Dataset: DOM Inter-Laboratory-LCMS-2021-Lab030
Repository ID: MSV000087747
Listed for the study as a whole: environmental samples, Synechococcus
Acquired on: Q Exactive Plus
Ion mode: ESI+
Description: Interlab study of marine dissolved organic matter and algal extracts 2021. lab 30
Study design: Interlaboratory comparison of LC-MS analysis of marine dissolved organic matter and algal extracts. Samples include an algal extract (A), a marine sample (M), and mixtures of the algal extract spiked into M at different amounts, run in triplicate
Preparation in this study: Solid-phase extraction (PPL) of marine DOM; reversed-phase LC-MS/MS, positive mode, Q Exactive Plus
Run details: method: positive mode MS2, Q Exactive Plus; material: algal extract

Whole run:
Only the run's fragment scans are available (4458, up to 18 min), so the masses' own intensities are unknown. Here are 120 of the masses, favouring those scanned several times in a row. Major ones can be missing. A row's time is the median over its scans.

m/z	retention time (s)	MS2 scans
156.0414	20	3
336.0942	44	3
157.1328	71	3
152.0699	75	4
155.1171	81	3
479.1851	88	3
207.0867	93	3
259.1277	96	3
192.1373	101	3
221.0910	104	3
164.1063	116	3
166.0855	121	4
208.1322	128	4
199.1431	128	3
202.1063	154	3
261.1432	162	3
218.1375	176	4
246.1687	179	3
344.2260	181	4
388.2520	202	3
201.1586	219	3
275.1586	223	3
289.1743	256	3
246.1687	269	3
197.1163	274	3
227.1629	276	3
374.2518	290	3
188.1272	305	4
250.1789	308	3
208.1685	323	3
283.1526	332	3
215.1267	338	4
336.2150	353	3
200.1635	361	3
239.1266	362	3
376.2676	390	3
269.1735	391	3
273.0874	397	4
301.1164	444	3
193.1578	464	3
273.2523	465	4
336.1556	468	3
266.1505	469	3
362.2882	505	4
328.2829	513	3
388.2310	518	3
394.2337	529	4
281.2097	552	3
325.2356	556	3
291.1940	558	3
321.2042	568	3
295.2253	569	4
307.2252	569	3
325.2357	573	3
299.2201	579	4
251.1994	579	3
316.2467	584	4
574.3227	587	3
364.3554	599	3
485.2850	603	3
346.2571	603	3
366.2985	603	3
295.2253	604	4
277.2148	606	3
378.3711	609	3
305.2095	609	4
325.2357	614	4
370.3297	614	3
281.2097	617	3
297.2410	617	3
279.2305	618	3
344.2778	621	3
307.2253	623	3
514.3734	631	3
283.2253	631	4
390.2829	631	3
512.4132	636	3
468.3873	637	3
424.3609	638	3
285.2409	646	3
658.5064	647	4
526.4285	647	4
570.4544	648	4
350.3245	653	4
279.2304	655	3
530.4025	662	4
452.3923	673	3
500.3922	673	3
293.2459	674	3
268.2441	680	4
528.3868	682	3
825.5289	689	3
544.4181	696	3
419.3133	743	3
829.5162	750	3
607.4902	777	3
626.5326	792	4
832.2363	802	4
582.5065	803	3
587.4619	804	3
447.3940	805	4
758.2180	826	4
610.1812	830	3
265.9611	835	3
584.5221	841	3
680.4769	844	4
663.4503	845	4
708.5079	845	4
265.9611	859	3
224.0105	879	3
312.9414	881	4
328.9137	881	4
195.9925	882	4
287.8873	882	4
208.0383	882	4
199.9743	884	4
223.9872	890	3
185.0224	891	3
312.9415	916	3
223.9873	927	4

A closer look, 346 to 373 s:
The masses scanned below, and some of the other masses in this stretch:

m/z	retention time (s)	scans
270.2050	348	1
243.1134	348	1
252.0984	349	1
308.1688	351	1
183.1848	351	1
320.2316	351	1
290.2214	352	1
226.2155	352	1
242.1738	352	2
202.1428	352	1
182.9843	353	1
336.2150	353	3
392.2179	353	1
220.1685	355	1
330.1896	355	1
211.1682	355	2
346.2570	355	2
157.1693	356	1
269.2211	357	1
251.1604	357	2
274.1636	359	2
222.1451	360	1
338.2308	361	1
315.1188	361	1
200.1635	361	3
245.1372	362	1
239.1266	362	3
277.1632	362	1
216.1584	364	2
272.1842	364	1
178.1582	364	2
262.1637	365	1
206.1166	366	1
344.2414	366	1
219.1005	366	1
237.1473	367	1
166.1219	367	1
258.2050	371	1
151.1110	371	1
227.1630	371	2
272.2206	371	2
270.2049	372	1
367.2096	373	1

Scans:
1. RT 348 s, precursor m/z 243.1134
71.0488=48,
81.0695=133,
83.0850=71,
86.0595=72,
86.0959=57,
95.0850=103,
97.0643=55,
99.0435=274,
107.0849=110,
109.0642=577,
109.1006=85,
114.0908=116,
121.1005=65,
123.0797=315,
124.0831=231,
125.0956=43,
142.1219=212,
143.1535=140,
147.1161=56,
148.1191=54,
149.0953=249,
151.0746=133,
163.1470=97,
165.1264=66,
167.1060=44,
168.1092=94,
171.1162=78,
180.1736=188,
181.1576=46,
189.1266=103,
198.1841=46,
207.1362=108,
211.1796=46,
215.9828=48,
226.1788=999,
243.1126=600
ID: Ion formula probably C13H20ClO2+. This spectrum alone may not be enough to confirm it.
Peaks:
  71.0488: C4H7O+ (C9H13ClO lost)
  81.0695: C6H9+ (C7H11ClO2 lost)
  83.0850: C6H11+ (C7H9ClO2 lost)
  95.0850: C7H11+ (C6H9ClO2 lost)
  97.0643: C6H9O+ (C7H11ClO lost)
  99.0435: C5H7O2+ (C8H13Cl lost)
  107.0849: C8H11+ (C5H9ClO2 lost)
  109.0642: C7H9O+ (C6H11ClO lost)
  109.1006: C8H13+ (C5H7ClO2 lost)
  121.1005: C9H13+ (C4H7ClO2 lost)
  123.0797: C8H11O+ (C5H9ClO lost)
  125.0956: C8H13O+ (C5H7ClO lost)
  147.1161: C11H15+ (C2H5ClO2 lost)
  149.0953: C10H13O+ (C3H7ClO lost)
  151.0746: C9H11O2+ (C4H9Cl lost)
  163.1470: C12H19+ (CHClO2 lost)
  165.1264: C11H17O+ (C2H3ClO lost)
  167.1060: C10H15O2+ (C3H5Cl lost)
  171.1162: C13H15+
  189.1266: C13H17O+
  207.1362: C13H19O2+ (HCl lost)
  243.1126: C13H20ClO2+ precursor

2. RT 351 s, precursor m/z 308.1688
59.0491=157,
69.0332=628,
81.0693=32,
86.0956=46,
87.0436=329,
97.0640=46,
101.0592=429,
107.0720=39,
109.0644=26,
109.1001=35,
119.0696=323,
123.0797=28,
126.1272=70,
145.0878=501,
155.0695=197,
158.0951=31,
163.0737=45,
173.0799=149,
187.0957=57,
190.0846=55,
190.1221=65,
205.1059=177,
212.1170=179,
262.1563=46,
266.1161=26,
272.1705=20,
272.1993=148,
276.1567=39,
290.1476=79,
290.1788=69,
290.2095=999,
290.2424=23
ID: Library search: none. No confident formula. Low-mass fragments fit 173.0799 C8H13O4+, 126.1272 C8H16N+, 119.0696 C5H11O3+, 101.0592 C5H9O2+, 87.0436 C4H7O2+, 69.0332 C4H5O+, 59.0491 C3H7O+.

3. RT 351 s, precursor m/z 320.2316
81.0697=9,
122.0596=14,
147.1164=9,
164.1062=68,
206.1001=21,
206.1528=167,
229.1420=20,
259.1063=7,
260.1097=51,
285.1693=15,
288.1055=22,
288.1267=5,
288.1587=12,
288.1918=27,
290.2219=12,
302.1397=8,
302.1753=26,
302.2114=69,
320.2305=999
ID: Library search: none. No confident formula. Low-mass fragments fit 164.1062 C10H14NO+, 147.1164 C11H15+, 122.0596 C7H8NO+, 81.0697 C6H9+.

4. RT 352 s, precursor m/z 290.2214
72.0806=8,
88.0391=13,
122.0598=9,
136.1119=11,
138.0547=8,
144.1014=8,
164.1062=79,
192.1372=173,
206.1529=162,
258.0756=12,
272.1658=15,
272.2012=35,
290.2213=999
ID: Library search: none. Ranked ion formulas (unconfirmed): C17H28N3O+ 0.83. If right, neutral C17H27N3O, [M+H]+. Assuming C17H28N3O+: peaks explained: 206.1529 C13H20NO+, 192.1372 C12H18NO+, 164.1062 C10H14NO+, 136.1119 C9H14N+, 122.0598 C7H8NO+, 72.0806 C4H10N+.

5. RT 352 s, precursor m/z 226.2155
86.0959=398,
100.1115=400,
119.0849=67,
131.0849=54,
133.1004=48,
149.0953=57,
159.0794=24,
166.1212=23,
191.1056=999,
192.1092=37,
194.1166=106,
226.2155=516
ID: Ion formula probably C14H28NO+. This spectrum alone may not be enough to confirm it.

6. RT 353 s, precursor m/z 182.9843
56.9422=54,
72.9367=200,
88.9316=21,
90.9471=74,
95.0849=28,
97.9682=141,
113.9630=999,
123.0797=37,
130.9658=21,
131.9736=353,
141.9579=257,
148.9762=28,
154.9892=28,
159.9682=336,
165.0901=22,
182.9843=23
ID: Reads as inorganic or metal-containing ion.

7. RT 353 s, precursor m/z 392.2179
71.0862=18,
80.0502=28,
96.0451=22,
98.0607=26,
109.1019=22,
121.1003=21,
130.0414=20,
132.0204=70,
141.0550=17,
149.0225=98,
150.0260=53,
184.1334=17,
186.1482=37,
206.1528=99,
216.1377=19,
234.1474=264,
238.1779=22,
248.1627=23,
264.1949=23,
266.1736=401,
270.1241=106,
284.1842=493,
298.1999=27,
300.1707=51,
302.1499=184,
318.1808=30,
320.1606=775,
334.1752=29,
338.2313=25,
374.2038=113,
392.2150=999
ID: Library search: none. Ranked ion formulas (unconfirmed): C18H35NO6P+ 0.77. If right, neutral C18H34NO6P, [M+H]+. Assuming C18H35NO6P+: assigned ions: 320.1606 C14H27NO5P+, 302.1499 C14H25NO4P+, 300.1707 C15H27NO3P+, 266.1736 C15H24NO3+, 206.1528 C13H20NO+, 186.1482 C10H20NO2+, 149.0225 C8H5O3+.

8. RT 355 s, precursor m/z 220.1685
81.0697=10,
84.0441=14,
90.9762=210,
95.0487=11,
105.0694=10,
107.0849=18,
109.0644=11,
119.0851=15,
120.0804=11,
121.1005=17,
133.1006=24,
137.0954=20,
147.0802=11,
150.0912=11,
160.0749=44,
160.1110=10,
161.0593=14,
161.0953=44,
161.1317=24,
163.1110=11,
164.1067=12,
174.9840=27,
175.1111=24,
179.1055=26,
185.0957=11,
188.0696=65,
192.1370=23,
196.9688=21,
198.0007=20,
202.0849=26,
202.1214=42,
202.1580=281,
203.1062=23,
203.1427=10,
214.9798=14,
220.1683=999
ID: Ion C14H22NO+, likely [M+H]+ of C14H21NO; structure open.

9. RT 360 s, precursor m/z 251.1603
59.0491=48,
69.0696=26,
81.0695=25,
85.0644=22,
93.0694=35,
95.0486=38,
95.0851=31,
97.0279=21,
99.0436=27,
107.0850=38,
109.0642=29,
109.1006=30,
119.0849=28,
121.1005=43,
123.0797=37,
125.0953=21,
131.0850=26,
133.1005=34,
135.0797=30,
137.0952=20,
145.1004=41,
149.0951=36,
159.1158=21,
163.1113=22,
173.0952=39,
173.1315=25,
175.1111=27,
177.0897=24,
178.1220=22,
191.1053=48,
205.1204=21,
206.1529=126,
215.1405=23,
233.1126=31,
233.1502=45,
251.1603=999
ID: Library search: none. No confident formula. Mass differences fit H2O to 233.1502. Low-mass fragments fit 125.0953 C8H13O+, 109.1006 C8H13+, 99.0436 C5H7O2+, 95.0851 C7H11+, 85.0644 C5H9O+, 81.0695 C6H9+, 69.0696 C5H9+, 59.0491 C3H7O+.

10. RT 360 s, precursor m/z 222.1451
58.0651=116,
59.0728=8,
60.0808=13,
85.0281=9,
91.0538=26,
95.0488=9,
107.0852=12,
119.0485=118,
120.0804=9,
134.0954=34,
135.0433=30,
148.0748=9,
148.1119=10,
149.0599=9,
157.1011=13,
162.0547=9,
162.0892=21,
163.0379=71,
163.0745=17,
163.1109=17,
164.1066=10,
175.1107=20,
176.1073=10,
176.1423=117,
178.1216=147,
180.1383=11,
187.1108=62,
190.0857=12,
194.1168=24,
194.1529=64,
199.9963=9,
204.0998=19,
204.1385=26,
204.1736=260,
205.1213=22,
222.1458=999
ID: Composition C11H21NNaO2+; not identified further. Another ion of the same compound would help confirm this.

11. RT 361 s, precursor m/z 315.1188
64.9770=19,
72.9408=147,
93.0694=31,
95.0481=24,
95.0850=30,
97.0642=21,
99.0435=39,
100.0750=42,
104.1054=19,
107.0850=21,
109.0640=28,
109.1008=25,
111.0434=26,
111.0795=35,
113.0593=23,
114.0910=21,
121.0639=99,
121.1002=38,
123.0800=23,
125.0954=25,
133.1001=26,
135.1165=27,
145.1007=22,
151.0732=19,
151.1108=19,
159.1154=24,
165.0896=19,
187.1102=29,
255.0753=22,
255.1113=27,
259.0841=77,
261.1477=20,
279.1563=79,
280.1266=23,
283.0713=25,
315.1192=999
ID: Ion C13H24KO6+, likely [M+K]+ of C13H24O6; structure open. Another ion of the same compound would help confirm this.
Peaks:
  93.0694: C7H9+
  95.0481: C6H7O+
  95.0850: C7H11+
  97.0642: C6H9O+
  99.0435: C5H7O2+
  107.0850: C8H11+
  109.0640: C7H9O+
  109.1008: C8H13+
  111.0434: C6H7O2+
  111.0795: C7H11O+
  113.0593: C6H9O2+
  121.0639: C8H9O+
  121.1002: C9H13+
  123.0800: C8H11O+
  125.0954: C8H13O+ (C5H11KO5 lost)
  133.1001: C10H13+
  135.1165: C10H15+
  145.1007: C11H13+
  151.1108: C10H15O+
  159.1154: C12H15+
  165.0896: C10H13O2+
  315.1192: C13H24KO6+ precursor

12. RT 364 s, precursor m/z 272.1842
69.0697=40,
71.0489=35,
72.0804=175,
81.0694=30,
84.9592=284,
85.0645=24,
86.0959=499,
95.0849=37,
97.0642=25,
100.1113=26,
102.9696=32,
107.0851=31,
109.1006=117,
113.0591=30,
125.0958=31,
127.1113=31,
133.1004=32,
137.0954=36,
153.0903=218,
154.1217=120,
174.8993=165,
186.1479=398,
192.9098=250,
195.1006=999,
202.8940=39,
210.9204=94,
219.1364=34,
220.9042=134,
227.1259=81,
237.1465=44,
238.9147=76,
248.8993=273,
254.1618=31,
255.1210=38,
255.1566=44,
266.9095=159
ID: Ion formula probably C14H26NO4+.
Peaks:
  109.1006: C8H13+ (C6H13NO4 lost)
  153.0903: C9H13O2+ (C5H13NO2 lost)
  154.1217: C9H16NO+ (C5H10O3 lost)
  186.1479: C10H20NO2+ (C4H6O2 lost)
  195.1006: C11H15O3+
  227.1259: C12H19O4+ (C2H7N lost)
  237.1465: C14H21O3+ (H2O + NH3 lost)

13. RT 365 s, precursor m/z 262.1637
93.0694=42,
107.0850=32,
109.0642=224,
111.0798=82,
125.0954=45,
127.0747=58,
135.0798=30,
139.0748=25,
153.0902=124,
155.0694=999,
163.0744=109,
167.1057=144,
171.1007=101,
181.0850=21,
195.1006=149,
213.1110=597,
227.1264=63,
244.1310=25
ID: Ion C12H24NO5+, likely [M+NH4]+ of C12H20O5; structure open.
Peaks:
  93.0694: C7H9+
  109.0642: C7H9O+
  111.0798: C7H11O+ (C5H13NO4 lost)
  125.0954: C8H13O+ (C4H11NO4 lost)
  127.0747: C7H11O2+ (C5H13NO3 lost)
  153.0902: C9H13O2+
  163.0744: C10H11O2+
  167.1057: C10H15O2+
  171.1007: C9H15O3+ (C3H9NO2 lost)
  195.1006: C11H15O3+
  213.1110: C11H17O4+
  227.1264: C12H19O4+ (H2O + NH3 lost)

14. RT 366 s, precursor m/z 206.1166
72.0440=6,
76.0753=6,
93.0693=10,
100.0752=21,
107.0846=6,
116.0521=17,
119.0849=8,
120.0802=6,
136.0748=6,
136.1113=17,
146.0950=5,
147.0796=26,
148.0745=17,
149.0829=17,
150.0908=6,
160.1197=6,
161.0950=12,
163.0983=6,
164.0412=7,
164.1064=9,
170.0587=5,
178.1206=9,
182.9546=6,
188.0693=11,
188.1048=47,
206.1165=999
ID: Ion formula probably C12H16NO2+.
Peaks:
  72.0440: C3H6NO+ (C9H10O lost)
  76.0753: C3H10NO+ (C9H6O lost)
  93.0693: C7H9+ (C5H7NO2 lost)
  100.0752: C5H10NO+ (C7H6O lost)
  107.0846: C8H11+ (C4H5NO2 lost)
  119.0849: C9H11+ (C3H5NO2 lost)
  120.0802: C8H10N+ (C4H6O2 lost)
  136.0748: C8H10NO+ (C4H6O lost)
  136.1113: C9H14N+ (C3H2O2 lost)
  146.0950: C10H12N+ (C2H4O2 lost)
  147.0796: C10H11O+ (C2H5NO lost)
  148.0745: C9H10NO+ (C3H6O lost)
  149.0829: C9H11NO+•
  150.0908: C9H12NO+ (C3H4O lost)
  161.0950: C11H13O+ (CH3NO lost)
  163.0983: C10H13NO+•
  164.1064: C10H14NO+ (C2H2O lost)
  206.1165: C12H16NO2+ precursor

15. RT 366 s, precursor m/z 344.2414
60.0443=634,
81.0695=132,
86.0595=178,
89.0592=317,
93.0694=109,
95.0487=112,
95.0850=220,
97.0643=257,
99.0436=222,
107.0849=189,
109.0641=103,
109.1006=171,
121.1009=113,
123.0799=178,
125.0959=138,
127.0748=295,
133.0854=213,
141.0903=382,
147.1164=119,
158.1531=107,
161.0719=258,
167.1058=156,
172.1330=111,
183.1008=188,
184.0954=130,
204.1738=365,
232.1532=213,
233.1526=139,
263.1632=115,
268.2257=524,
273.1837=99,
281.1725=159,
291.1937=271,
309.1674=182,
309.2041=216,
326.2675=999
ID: Ion formula probably C18H34NO5+.
Peaks:
  81.0695: C6H9+
  93.0694: C7H9+
  95.0487: C6H7O+
  95.0850: C7H11+
  97.0643: C6H9O+
  99.0436: C5H7O2+
  107.0849: C8H11+
  109.0641: C7H9O+
  109.1006: C8H13+
  121.1009: C9H13+
  123.0799: C8H11O+
  125.0959: C8H13O+
  127.0748: C7H11O2+
  141.0903: C8H13O2+
  147.1164: C11H15+
  158.1531: C9H20NO+ (C9H14O4 lost)
  167.1058: C10H15O2+ (C8H19NO3 lost)
  172.1330: C9H18NO2+ (C9H16O3 lost)
  183.1008: C10H15O3+ (C8H19NO2 lost)
  184.0954: C9H14NO3+ (C9H20O2 lost)
  232.1532: C11H22NO4+ (C7H12O lost)
  233.1526: C15H21O2+
  263.1632: C16H23O3+
  268.2257: C16H30NO2+ (C2H4O3 lost)
  273.1837: C18H25O2+
  281.1725: C16H25O4+
  291.1937: C18H27O3+ (2 H2O + NH3 lost)
  309.2041: C18H29O4+ (H2O + NH3 lost)

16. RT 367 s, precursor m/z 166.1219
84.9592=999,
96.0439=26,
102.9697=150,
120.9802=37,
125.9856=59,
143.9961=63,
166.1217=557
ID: Ion formula probably C10H16NO+. Much of the strong signal is not assigned to this ion.

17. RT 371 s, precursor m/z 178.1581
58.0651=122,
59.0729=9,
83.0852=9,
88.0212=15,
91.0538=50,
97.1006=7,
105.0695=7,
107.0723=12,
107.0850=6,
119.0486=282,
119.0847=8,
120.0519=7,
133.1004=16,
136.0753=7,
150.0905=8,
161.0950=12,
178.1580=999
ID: Ion formula probably C12H20N+.

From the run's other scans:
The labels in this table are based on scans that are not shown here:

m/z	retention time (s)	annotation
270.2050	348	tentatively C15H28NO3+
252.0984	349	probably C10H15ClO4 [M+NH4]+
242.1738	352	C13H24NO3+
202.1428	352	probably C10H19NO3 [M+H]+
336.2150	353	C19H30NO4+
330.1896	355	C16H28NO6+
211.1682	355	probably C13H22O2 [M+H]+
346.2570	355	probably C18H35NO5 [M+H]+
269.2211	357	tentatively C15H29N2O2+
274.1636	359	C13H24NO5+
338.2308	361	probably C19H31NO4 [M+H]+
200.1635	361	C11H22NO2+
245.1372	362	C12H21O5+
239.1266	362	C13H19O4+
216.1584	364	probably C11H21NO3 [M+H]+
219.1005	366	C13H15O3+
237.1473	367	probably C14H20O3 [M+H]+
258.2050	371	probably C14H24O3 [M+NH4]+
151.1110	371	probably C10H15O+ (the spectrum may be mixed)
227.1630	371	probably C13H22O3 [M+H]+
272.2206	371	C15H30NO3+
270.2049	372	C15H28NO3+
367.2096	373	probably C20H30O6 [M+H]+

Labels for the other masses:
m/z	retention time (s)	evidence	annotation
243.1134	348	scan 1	tentatively C13H20ClO2+
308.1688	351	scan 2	unassigned
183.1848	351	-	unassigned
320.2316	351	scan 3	unassigned
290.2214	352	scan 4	unassigned
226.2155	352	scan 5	tentatively C14H28NO+
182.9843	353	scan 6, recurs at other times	probably an inorganic or metal-containing ion (perhaps background, or a peak's tail)
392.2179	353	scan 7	unassigned
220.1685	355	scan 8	probably C14H21NO [M+H]+
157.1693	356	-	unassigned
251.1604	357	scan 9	unassigned
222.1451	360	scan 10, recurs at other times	probably C11H21NNaO2+ (perhaps background, or a peak's tail)
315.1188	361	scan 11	probably C13H24O6 [M+K]+
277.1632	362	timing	probably [M+H]+ of the molecule that gives 315.1188 (C13H24O6)
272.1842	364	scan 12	tentatively C14H26NO4+
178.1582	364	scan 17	tentatively C12H20N+
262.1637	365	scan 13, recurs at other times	probably C12H20O5 [M+NH4]+ (perhaps background, or a peak's tail)
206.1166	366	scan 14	tentatively C12H16NO2+
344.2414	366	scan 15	tentatively C18H34NO5+
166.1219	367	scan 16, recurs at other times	tentatively C10H16NO+ (the spectrum may be mixed) (perhaps background, or a peak's tail)

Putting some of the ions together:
- At 361 s, 2 masses probably come from one molecule, C13H24O6: 315.1188 [M+K]+ and 277.1632 [M+H]+.